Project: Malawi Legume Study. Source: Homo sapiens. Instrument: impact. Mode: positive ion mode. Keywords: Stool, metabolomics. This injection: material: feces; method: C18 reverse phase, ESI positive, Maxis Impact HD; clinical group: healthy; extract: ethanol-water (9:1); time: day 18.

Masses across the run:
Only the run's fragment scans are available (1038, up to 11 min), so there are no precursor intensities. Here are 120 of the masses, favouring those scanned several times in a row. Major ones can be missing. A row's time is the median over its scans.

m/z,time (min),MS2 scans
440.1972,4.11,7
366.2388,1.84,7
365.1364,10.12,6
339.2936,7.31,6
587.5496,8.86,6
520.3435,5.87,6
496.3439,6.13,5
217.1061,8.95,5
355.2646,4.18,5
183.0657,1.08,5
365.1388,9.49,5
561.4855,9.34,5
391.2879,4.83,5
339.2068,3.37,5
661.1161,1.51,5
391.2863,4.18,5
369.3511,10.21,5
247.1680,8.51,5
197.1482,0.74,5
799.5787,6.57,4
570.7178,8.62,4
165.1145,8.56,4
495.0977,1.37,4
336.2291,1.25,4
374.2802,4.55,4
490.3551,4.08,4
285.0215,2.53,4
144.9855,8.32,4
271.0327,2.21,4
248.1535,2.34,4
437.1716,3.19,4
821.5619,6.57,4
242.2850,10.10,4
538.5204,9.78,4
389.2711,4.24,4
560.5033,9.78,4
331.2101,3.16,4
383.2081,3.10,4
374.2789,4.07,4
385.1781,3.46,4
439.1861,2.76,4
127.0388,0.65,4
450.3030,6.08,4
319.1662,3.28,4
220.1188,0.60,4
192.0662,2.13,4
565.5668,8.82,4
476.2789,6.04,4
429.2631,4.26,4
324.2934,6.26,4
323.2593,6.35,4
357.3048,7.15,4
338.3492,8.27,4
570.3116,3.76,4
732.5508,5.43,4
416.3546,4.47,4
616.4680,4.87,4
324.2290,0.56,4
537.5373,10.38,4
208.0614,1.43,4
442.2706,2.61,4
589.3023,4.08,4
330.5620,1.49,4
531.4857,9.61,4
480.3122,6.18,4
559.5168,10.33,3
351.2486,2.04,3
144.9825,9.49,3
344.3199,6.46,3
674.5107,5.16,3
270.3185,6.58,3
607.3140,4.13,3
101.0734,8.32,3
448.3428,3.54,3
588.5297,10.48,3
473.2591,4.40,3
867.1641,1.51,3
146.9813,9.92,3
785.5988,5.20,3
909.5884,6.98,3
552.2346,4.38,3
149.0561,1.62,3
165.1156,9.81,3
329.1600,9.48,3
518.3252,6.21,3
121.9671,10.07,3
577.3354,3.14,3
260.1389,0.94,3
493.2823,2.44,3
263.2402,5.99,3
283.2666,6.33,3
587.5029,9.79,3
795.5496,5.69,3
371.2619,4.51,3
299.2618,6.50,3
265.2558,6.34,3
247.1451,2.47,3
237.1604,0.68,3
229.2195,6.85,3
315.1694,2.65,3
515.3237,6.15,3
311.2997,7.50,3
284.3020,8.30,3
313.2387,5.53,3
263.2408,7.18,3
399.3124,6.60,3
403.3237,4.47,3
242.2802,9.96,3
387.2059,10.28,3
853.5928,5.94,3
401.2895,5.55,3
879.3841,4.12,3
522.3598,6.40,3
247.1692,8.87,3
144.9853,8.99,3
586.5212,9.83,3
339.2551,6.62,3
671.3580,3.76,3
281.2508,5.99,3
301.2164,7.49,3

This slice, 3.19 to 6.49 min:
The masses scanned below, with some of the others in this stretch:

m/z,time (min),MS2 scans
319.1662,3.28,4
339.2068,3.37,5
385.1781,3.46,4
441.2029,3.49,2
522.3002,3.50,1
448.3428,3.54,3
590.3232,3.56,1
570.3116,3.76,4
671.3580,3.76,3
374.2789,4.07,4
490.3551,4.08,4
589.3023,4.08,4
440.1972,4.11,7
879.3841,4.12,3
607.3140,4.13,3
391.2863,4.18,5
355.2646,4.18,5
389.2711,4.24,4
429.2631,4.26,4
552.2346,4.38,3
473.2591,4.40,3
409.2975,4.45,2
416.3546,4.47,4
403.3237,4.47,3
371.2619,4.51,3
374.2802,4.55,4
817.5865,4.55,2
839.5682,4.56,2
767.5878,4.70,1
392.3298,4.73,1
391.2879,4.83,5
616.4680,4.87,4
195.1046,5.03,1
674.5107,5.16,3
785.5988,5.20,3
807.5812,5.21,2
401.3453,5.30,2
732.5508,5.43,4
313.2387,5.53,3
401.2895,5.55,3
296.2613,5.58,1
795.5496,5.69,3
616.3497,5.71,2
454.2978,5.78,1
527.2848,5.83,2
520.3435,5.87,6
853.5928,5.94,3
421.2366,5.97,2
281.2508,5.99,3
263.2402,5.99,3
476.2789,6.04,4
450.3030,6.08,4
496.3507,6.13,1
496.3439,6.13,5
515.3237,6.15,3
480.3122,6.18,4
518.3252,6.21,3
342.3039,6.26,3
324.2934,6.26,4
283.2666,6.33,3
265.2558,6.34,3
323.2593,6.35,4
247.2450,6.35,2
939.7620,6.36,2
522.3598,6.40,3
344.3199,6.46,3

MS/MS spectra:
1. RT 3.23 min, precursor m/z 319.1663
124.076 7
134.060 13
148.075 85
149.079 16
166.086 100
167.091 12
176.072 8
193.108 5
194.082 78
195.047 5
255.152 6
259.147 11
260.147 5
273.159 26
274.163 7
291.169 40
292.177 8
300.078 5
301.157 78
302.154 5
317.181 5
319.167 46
C17H23N2O4+; most likely C17H22N2O4 as [M+H]+. No structure assigned. Confidence 0.93.
Fragment ions:
  124.076 C7H10NO+
  134.060 C8H8NO+
  148.075 C9H10NO+
  166.086 C9H12NO2+
  176.072 C10H10NO2+
  194.082 C10H12NO3+
  273.159 C16H21N2O2+ (loss of CH2O2)
  291.169 C16H23N2O3+ (loss of CO)
  301.157 C17H21N2O3+ (loss of H2O)
  319.167 C17H23N2O4+ precursor

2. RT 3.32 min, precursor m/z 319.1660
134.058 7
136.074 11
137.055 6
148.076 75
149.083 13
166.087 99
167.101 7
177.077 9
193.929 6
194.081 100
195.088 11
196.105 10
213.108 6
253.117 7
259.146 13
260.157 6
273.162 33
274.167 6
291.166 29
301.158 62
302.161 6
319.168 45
C17H23N2O4+; most likely C17H22N2O4 as [M+H]+. No structure assigned. Confidence 0.93.
Fragment ions:
  137.055 C3H9N2O4+
  148.076 C9H10NO+
  166.087 C9H12NO2+
  194.081 C10H12NO3+
  253.117 C12H17N2O4+ (loss of C5H6)
  259.146 C15H19N2O2+ (loss of C2H4O2)
  319.168 C17H23N2O4+ precursor

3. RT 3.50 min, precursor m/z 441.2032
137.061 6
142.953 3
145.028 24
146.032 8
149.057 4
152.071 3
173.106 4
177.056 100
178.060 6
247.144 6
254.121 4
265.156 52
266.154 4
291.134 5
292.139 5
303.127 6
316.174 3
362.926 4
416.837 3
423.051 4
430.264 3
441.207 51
Level 3: C24H28N2O6 | [M+H]+ | Diferuloyl putrescine or isomer | COc1cc(C=CC(=O)NCCCCNC(=O)C=Cc2ccc(O)c(OC)c2)ccc1O. Belongs to Benzenoids > Phenols.
Fragment ions:
  145.028 C9H5O2+
  177.056 C10H9O3+
  247.144 C14H19N2O2+
  265.156 C14H21N2O3+
  266.154 C18H20NO+
  291.134 C15H19N2O4+
  441.207 C24H29N2O6+ precursor

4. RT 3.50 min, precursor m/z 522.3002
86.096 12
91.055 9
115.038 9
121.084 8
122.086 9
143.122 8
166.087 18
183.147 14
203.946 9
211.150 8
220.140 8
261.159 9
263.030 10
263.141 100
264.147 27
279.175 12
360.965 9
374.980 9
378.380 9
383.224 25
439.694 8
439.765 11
Low-mass fragments fit 91.055 C7H7+, 86.096 C5H12N+.

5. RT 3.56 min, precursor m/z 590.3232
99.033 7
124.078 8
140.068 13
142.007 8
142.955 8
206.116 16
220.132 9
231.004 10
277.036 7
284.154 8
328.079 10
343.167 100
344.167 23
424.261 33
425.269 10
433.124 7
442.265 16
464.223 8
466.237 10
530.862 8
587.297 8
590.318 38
Candidate ion formulas, none certain: C30H50NNaO7P+ 0.15.

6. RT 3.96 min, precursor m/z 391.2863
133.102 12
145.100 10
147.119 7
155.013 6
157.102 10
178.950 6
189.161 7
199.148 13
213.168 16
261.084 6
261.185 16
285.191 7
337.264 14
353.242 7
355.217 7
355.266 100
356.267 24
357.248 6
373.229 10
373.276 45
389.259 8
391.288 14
Ion formula C24H39O4+; adduct and structure open. Confidence 0.92. Likely class: Steroids and steroid derivatives.
Fragment ions:
  133.102 C10H13+
  145.100 C11H13+
  157.102 C12H13+
  199.148 C15H19+
  261.185 C17H25O2+
  355.266 C24H35O2+ (loss of 2 H2O)
  373.276 C24H37O3+ (loss of H2O)
  391.288 C24H39O4+ precursor

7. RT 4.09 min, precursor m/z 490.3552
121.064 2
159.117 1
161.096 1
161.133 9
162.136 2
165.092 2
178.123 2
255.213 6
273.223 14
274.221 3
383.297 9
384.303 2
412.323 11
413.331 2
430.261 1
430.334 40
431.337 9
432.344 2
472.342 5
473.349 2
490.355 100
C29H48NO5+; most likely C29H47NO5 as [M+H]+. No structure assigned. Confidence 0.94. Likely class: Steroids and steroid derivatives.
Fragment ions:
  161.133 C12H17+
  178.123 C11H16NO+
  273.223 C19H29O+
  383.297 C26H39O2+
  412.323 C27H42NO2+ (loss of C2H6O3)
  430.334 C27H44NO3+ (loss of C2H4O2)
  432.344 C27H46NO3+ (loss of C2H2O2)
  472.342 C29H46NO4+ (loss of H2O)
  490.355 C29H48NO5+ precursor
Candidates for C29H47NO5 [M+H]+, with the chance of each:
  0.15 CC(=O)OC1CC(CO)CNC12OC1CC3C4CCC5CC(O)CCC5(C)C4CCC3(C)C1C2C (in silico)
  0.03 CC(=O)OC1CCC2(C)C(CCC3C2CCC2(C)C3CC3OC4(NCC(CO)CC4O)C(C)C32)C1 (in silico)
  0.82 none of these

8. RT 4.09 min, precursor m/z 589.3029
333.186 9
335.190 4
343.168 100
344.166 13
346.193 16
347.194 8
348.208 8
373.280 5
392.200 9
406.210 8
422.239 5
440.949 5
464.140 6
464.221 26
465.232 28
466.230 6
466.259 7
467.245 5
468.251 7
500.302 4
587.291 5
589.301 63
C33H41N4O6+; most likely C33H40N4O6 as [M+H]+. No structure assigned. Confidence 0.91. Likely class: Tetrapyrroles and derivatives.
Fragment ions:
  333.186 C23H25O2+
  344.166 C23H22NO2+
  346.193 C22H24N3O+
  348.208 C22H26N3O+
  466.259 C28H36NO5+
  589.301 C33H41N4O6+ precursor
Candidates for C33H40N4O6 [M+H]+, with the chance of each:
  0.12 CC=C1C(=Cc2[nH]c(C=C3N=C(CC4NC(=O)C(CC)=C4C)C(C)=C3CCC(=O)O)c(CCC(=O)O)c2C)NC(=O)C1C (in silico)
  0.88 none of these

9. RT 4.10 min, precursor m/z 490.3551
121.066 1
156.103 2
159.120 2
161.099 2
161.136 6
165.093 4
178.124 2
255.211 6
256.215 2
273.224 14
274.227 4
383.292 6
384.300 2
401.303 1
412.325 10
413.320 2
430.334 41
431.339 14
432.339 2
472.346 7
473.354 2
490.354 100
C29H48NO5+; most likely C29H47NO5 as [M+H]+. No structure assigned. Confidence 0.94. Likely class: Steroids and steroid derivatives.
Fragment ions:
  156.103 C8H14NO2+
  178.124 C11H16NO+
  255.211 C19H27+
  383.292 C26H39O2+
  430.334 C27H44NO3+ (loss of C2H4O2)
  472.346 C29H46NO4+ (loss of H2O)
  490.354 C29H48NO5+ precursor
Candidates for C29H47NO5 [M+H]+, with the chance of each:
  0.15 CC(=O)OC1CC(CO)CNC12OC1CC3C4CCC5CC(O)CCC5(C)C4CCC3(C)C1C2C (in silico)
  0.03 CC(=O)OC1CCC2(C)C(CCC3C2CCC2(C)C3CC3OC4(NCC(CO)CC4O)C(C)C32)C1 (in silico)
  0.82 none of these

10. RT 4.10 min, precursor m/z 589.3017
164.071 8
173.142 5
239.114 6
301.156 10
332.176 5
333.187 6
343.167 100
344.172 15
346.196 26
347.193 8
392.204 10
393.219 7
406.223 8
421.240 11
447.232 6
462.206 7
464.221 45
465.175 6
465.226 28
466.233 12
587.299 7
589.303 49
C33H41N4O6+; most likely C33H40N4O6 as [M+H]+. No structure assigned. Confidence 0.90. Likely class: Tetrapyrroles and derivatives.
Fragment ions:
  164.071 C9H10NO2+
  239.114 C10H15N4O3+
  301.156 C17H21N2O3+
  332.176 C21H22N3O+
  333.187 C23H25O2+
  346.196 C15H28N3O6+
  347.193 C14H27N4O6+
  406.223 C22H32NO6+
  465.175 C24H25N4O6+
  465.226 C28H33O6+
  466.233 C26H32N3O5+
Candidates for C33H40N4O6 [M+H]+, with the chance of each:
  0.12 CC=C1C(=Cc2[nH]c(C=C3N=C(CC4NC(=O)C(CC)=C4C)C(C)=C3CCC(=O)O)c(CCC(=O)O)c2C)NC(=O)C1C (in silico)
  0.88 none of these

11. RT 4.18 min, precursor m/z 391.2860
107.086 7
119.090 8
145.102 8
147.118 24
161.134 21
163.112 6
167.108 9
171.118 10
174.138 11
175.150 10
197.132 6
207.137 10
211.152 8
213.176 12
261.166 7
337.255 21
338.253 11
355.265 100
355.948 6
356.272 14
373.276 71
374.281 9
Ion formula C24H39O4+; adduct and structure open. Confidence 0.98. Likely class: Steroids and steroid derivatives.
Fragment ions:
  107.086 C8H11+
  145.102 C11H13+
  147.118 C11H15+
  161.134 C12H17+
  163.112 C11H15O+
  167.108 C10H15O2+
  171.118 C13H15+
  197.132 C15H17+
  207.137 C13H19O2+
  337.255 C24H33O+ (loss of 3 H2O)
  355.265 C24H35O2+ (loss of 2 H2O)
  373.276 C24H37O3+ (loss of H2O)

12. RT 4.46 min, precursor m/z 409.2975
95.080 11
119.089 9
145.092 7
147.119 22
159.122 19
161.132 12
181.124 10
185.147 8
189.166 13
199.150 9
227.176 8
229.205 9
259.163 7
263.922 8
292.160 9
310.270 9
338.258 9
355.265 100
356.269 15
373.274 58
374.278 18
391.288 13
Ion formula C24H41O5+; adduct and structure open. Confidence 0.95. Likely class: Steroids and steroid derivatives.
Fragment ions:
  161.132 C12H17+
  199.150 C15H19+
  355.265 C24H35O2+ (loss of 3 H2O)
  373.274 C24H37O3+ (loss of 2 H2O)

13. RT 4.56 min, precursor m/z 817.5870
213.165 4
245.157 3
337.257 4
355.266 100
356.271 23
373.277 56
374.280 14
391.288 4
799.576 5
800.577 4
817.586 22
Ion formula C48H81O10+; adduct and structure open. Confidence 1.00. Likely class: Steroids and steroid derivatives.
Fragment ions:
  213.165 C16H21+
  337.257 C17H37O6+
  355.266 C24H35O2+
  373.277 C24H37O3+
  391.288 C24H39O4+
  799.576 C48H79O9+ (loss of H2O)
  817.586 C48H81O10+ precursor

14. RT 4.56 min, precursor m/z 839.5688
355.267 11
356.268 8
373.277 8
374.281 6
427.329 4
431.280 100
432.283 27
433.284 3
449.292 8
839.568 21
Ion formula C48H80NaO10+; adduct and structure open. Confidence 1.00. Likely class: Steroids and steroid derivatives.
Fragment ions:
  449.292 C26H41O6+
  839.568 C48H80NaO10+ precursor

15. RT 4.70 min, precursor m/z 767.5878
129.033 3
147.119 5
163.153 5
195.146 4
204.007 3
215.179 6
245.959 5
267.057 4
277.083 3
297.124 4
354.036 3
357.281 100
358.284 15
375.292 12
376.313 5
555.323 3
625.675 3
[M+H]+ of C48H78O7; a weak lead is CC(CCC(=O)O)C1CCC2C3C(O)CC4CC(OC(=O)CCC(C)C5CCC6C7CCC8CC(O)CCC8(C)C7CC(O)C56C)CCC4(C)C3CCC12C or something close to it. Confidence 0.68. Likely class: Steroids and steroid derivatives.
Fragment ions:
  215.179 C16H23+
  357.281 C24H37O2+
  375.292 C24H39O3+

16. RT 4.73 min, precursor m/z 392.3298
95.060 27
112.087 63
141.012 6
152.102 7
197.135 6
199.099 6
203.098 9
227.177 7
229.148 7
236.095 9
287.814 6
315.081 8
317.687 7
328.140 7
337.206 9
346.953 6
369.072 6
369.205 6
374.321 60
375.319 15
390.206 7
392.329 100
Tentative composition C23H42N3O2+. A better scan would help confirm this.

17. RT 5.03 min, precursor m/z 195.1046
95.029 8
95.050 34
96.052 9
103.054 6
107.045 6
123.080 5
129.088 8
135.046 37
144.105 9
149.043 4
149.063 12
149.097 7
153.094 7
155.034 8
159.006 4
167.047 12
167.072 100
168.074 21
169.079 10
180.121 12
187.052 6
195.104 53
Neutral losses: C2H6O to 149.063. Low-mass fragments fit 149.097 C10H13O+.

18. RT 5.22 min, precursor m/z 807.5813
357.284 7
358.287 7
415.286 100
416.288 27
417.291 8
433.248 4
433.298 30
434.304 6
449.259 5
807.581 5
Ion formula C48H80NaO8+; adduct and structure open. Confidence 0.97. Likely class: Steroids and steroid derivatives.
Fragment ions:
  415.286 C26H39O4+
  433.298 C26H41O5+
  807.581 C48H80NaO8+ precursor

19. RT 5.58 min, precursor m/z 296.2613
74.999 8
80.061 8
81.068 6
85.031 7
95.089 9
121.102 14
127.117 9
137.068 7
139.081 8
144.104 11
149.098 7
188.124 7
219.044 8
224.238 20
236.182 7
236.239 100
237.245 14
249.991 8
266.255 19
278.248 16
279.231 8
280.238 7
Tentative composition C18H34NO2+. A better scan would help confirm this. Confidence 0.88.
Fragment ions:
  121.102 C9H13+
  224.238 C15H30N+ (loss of C3H4O2)
  236.239 C16H30N+ (loss of C2H4O2)
  278.248 C18H32NO+ (loss of H2O)
  279.231 C18H31O2+ (loss of NH3)

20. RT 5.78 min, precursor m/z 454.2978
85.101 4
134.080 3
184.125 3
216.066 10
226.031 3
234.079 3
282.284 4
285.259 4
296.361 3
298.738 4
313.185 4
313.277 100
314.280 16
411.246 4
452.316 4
Tentative composition C28H40NO4+. A better scan would help confirm this. Confidence 0.75.
Fragment ions:
  216.066 C12H10NO3+
  285.259 C21H33+

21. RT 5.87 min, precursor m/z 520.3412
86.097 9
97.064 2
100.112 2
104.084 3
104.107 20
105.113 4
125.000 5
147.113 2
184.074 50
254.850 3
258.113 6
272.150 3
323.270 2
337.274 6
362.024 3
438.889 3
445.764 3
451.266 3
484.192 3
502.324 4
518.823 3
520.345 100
LPC 18:2, C26H50NO7P, [M+H]+; lysophosphatidylcholine by its class-specific fragments.
Fragment ions:
  86.097 C5H12N+
  97.064 C6H9O+
  100.112 C6H14N+
  104.107 C5H14NO+
  125.000 C2H6O4P+
  184.074 C5H15NO4P+
  258.113 C15H16NO3+
  323.270 C17H40O3P+
  337.274 C21H37O3+
  520.345 C26H51NO7P+ precursor

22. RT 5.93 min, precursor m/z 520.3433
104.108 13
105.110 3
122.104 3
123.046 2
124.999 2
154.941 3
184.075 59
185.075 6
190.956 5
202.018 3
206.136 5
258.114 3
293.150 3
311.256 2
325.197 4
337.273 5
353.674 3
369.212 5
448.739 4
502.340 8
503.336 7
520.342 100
[M+H]+ of LPC 18:2, C26H50NO7P (rule-based lipid annotation). The chain is known only by its carbons and double bonds.
Fragment ions:
  104.108 C5H14NO+
  124.999 C2H6O4P+
  184.075 C12H10NO+
  258.114 C15H16NO3+
  293.150 C13H26O5P+
  337.273 C21H37O3+
  520.342 C26H51NO7P+ precursor

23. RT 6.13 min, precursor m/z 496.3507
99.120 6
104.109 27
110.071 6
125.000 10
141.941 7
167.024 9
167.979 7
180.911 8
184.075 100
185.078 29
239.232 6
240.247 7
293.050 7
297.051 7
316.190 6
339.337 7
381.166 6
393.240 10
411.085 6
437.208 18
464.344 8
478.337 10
No annotation.

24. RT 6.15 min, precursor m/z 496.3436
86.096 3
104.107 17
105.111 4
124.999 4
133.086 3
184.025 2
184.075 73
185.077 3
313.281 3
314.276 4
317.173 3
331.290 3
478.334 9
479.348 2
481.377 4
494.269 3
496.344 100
Ion formula C24H51NO7P+; adduct and structure open. Confidence 0.99. Likely class: Glycerophospholipids.
Fragment ions:
  104.107 C5H14NO+
  124.999 C2H6O4P+
  184.075 C12H10NO+
  496.344 C24H51NO7P+ precursor

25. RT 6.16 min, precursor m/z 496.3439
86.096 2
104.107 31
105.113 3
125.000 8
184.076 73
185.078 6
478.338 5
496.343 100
Tentative: LPC 16:0 (C24H51NO7P, [M]+). Compound class: lysophosphatidylcholine.
Fragment ions:
  86.096 C5H12N+
  104.107 C5H14NO+
  125.000 C2H6O4P+
  184.076 C12H10NO+
  496.343 C24H51NO7P+ precursor

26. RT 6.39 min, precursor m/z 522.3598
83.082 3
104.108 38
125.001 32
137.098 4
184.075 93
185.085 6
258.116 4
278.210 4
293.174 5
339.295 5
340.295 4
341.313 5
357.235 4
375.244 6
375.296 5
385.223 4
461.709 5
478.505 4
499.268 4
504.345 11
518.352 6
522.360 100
[M+H]+ of C26H52NO7P. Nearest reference: LPC 18:1; the fit is partial. Class: lysophosphatidylcholine.
Fragment ions:
  104.108 C5H14NO+
  125.001 C2H6O4P+
  504.345 C26H51NO6P+ (loss of H2O)
  522.360 C26H53NO7P+ precursor

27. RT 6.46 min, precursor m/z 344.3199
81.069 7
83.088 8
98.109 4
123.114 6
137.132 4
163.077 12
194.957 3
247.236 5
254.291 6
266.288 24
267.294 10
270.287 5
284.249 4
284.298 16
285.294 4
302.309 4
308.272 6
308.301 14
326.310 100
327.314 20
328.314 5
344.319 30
Neutral losses: H2O to 326.310, C2H4O2 to 284.298.

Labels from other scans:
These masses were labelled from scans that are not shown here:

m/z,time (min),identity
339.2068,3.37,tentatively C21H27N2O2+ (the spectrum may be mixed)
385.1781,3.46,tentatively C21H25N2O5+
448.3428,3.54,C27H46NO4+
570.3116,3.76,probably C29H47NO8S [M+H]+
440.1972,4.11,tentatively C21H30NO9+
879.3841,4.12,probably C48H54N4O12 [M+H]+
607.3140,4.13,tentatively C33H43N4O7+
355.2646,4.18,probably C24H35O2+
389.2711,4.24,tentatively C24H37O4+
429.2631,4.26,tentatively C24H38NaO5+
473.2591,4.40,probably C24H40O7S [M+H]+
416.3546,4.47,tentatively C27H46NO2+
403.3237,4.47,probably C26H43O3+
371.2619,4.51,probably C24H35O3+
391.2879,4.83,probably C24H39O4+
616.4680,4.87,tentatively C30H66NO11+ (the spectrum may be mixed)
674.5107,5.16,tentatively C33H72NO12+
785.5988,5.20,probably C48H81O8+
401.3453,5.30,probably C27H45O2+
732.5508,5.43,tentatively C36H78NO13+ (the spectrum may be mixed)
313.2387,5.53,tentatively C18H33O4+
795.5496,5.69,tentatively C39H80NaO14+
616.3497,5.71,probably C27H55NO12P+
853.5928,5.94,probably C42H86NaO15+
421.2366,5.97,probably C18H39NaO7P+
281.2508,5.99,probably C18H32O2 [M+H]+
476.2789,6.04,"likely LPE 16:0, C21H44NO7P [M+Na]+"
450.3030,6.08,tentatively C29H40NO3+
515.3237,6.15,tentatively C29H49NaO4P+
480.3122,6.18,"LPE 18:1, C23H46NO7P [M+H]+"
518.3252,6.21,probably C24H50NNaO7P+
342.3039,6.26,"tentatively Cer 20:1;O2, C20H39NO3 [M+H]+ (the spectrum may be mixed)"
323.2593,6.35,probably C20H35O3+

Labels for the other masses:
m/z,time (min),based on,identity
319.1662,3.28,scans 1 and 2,probably C17H22N2O4 [M+H]+
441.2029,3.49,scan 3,"tentatively Diferuloyl putrescine or an isomer, C24H28N2O6 [M+H]+"
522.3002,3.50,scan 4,no label
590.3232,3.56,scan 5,no label
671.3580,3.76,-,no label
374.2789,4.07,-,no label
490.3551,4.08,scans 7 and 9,probably C29H47NO5 [M+H]+
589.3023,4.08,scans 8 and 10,probably C33H40N4O6 [M+H]+
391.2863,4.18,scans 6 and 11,C24H39O4+
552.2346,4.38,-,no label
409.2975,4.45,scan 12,C24H41O5+
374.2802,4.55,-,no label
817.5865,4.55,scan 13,C48H81O10+
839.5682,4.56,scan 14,C48H80NaO10+
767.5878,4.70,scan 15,"tentatively CC(CCC(=O)O)C1CCC2C3C(O)CC4CC(OC(=O)CCC(C)C5CCC6C7CCC8CC(O)CCC8(C)C7CC(O)C56C)CCC4(C)C3CCC12C or an isomer, C48H78O7 [M+H]+"
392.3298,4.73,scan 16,tentatively C23H42N3O2+
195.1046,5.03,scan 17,no label
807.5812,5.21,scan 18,C48H80NaO8+
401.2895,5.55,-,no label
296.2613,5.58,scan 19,tentatively C18H34NO2+
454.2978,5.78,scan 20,tentatively C28H40NO4+
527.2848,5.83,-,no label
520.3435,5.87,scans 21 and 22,"LPC 18:2, C26H50NO7P [M+H]+"
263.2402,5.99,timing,probably [M+H-H2O]+ of the molecule that gives 281.2508 (C18H32O2)
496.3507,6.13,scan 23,no label
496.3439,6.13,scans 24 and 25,"tentatively LPC 16:0 or an isomer, C24H51NO7P [M]+"
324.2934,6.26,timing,probably [M+H-H2O]+ of the molecule that gives 342.3039 (tentatively Cer 20:1;O2)
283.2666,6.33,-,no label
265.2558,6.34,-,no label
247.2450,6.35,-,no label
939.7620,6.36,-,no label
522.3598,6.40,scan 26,"tentatively LPC 18:1 or an isomer, C26H52NO7P [M+H]+"
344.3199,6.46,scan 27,no label

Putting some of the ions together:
- At 5.99 min, 2 masses probably come from one molecule, C18H32O2: 281.2508 [M+H]+ and 263.2402 [M+H-H2O]+.
- At 6.26 min, 2 masses probably come from one molecule, tentatively Cer 20:1;O2 (C20H39NO3): 342.3039 [M+H]+ and 324.2934 [M+H-H2O]+.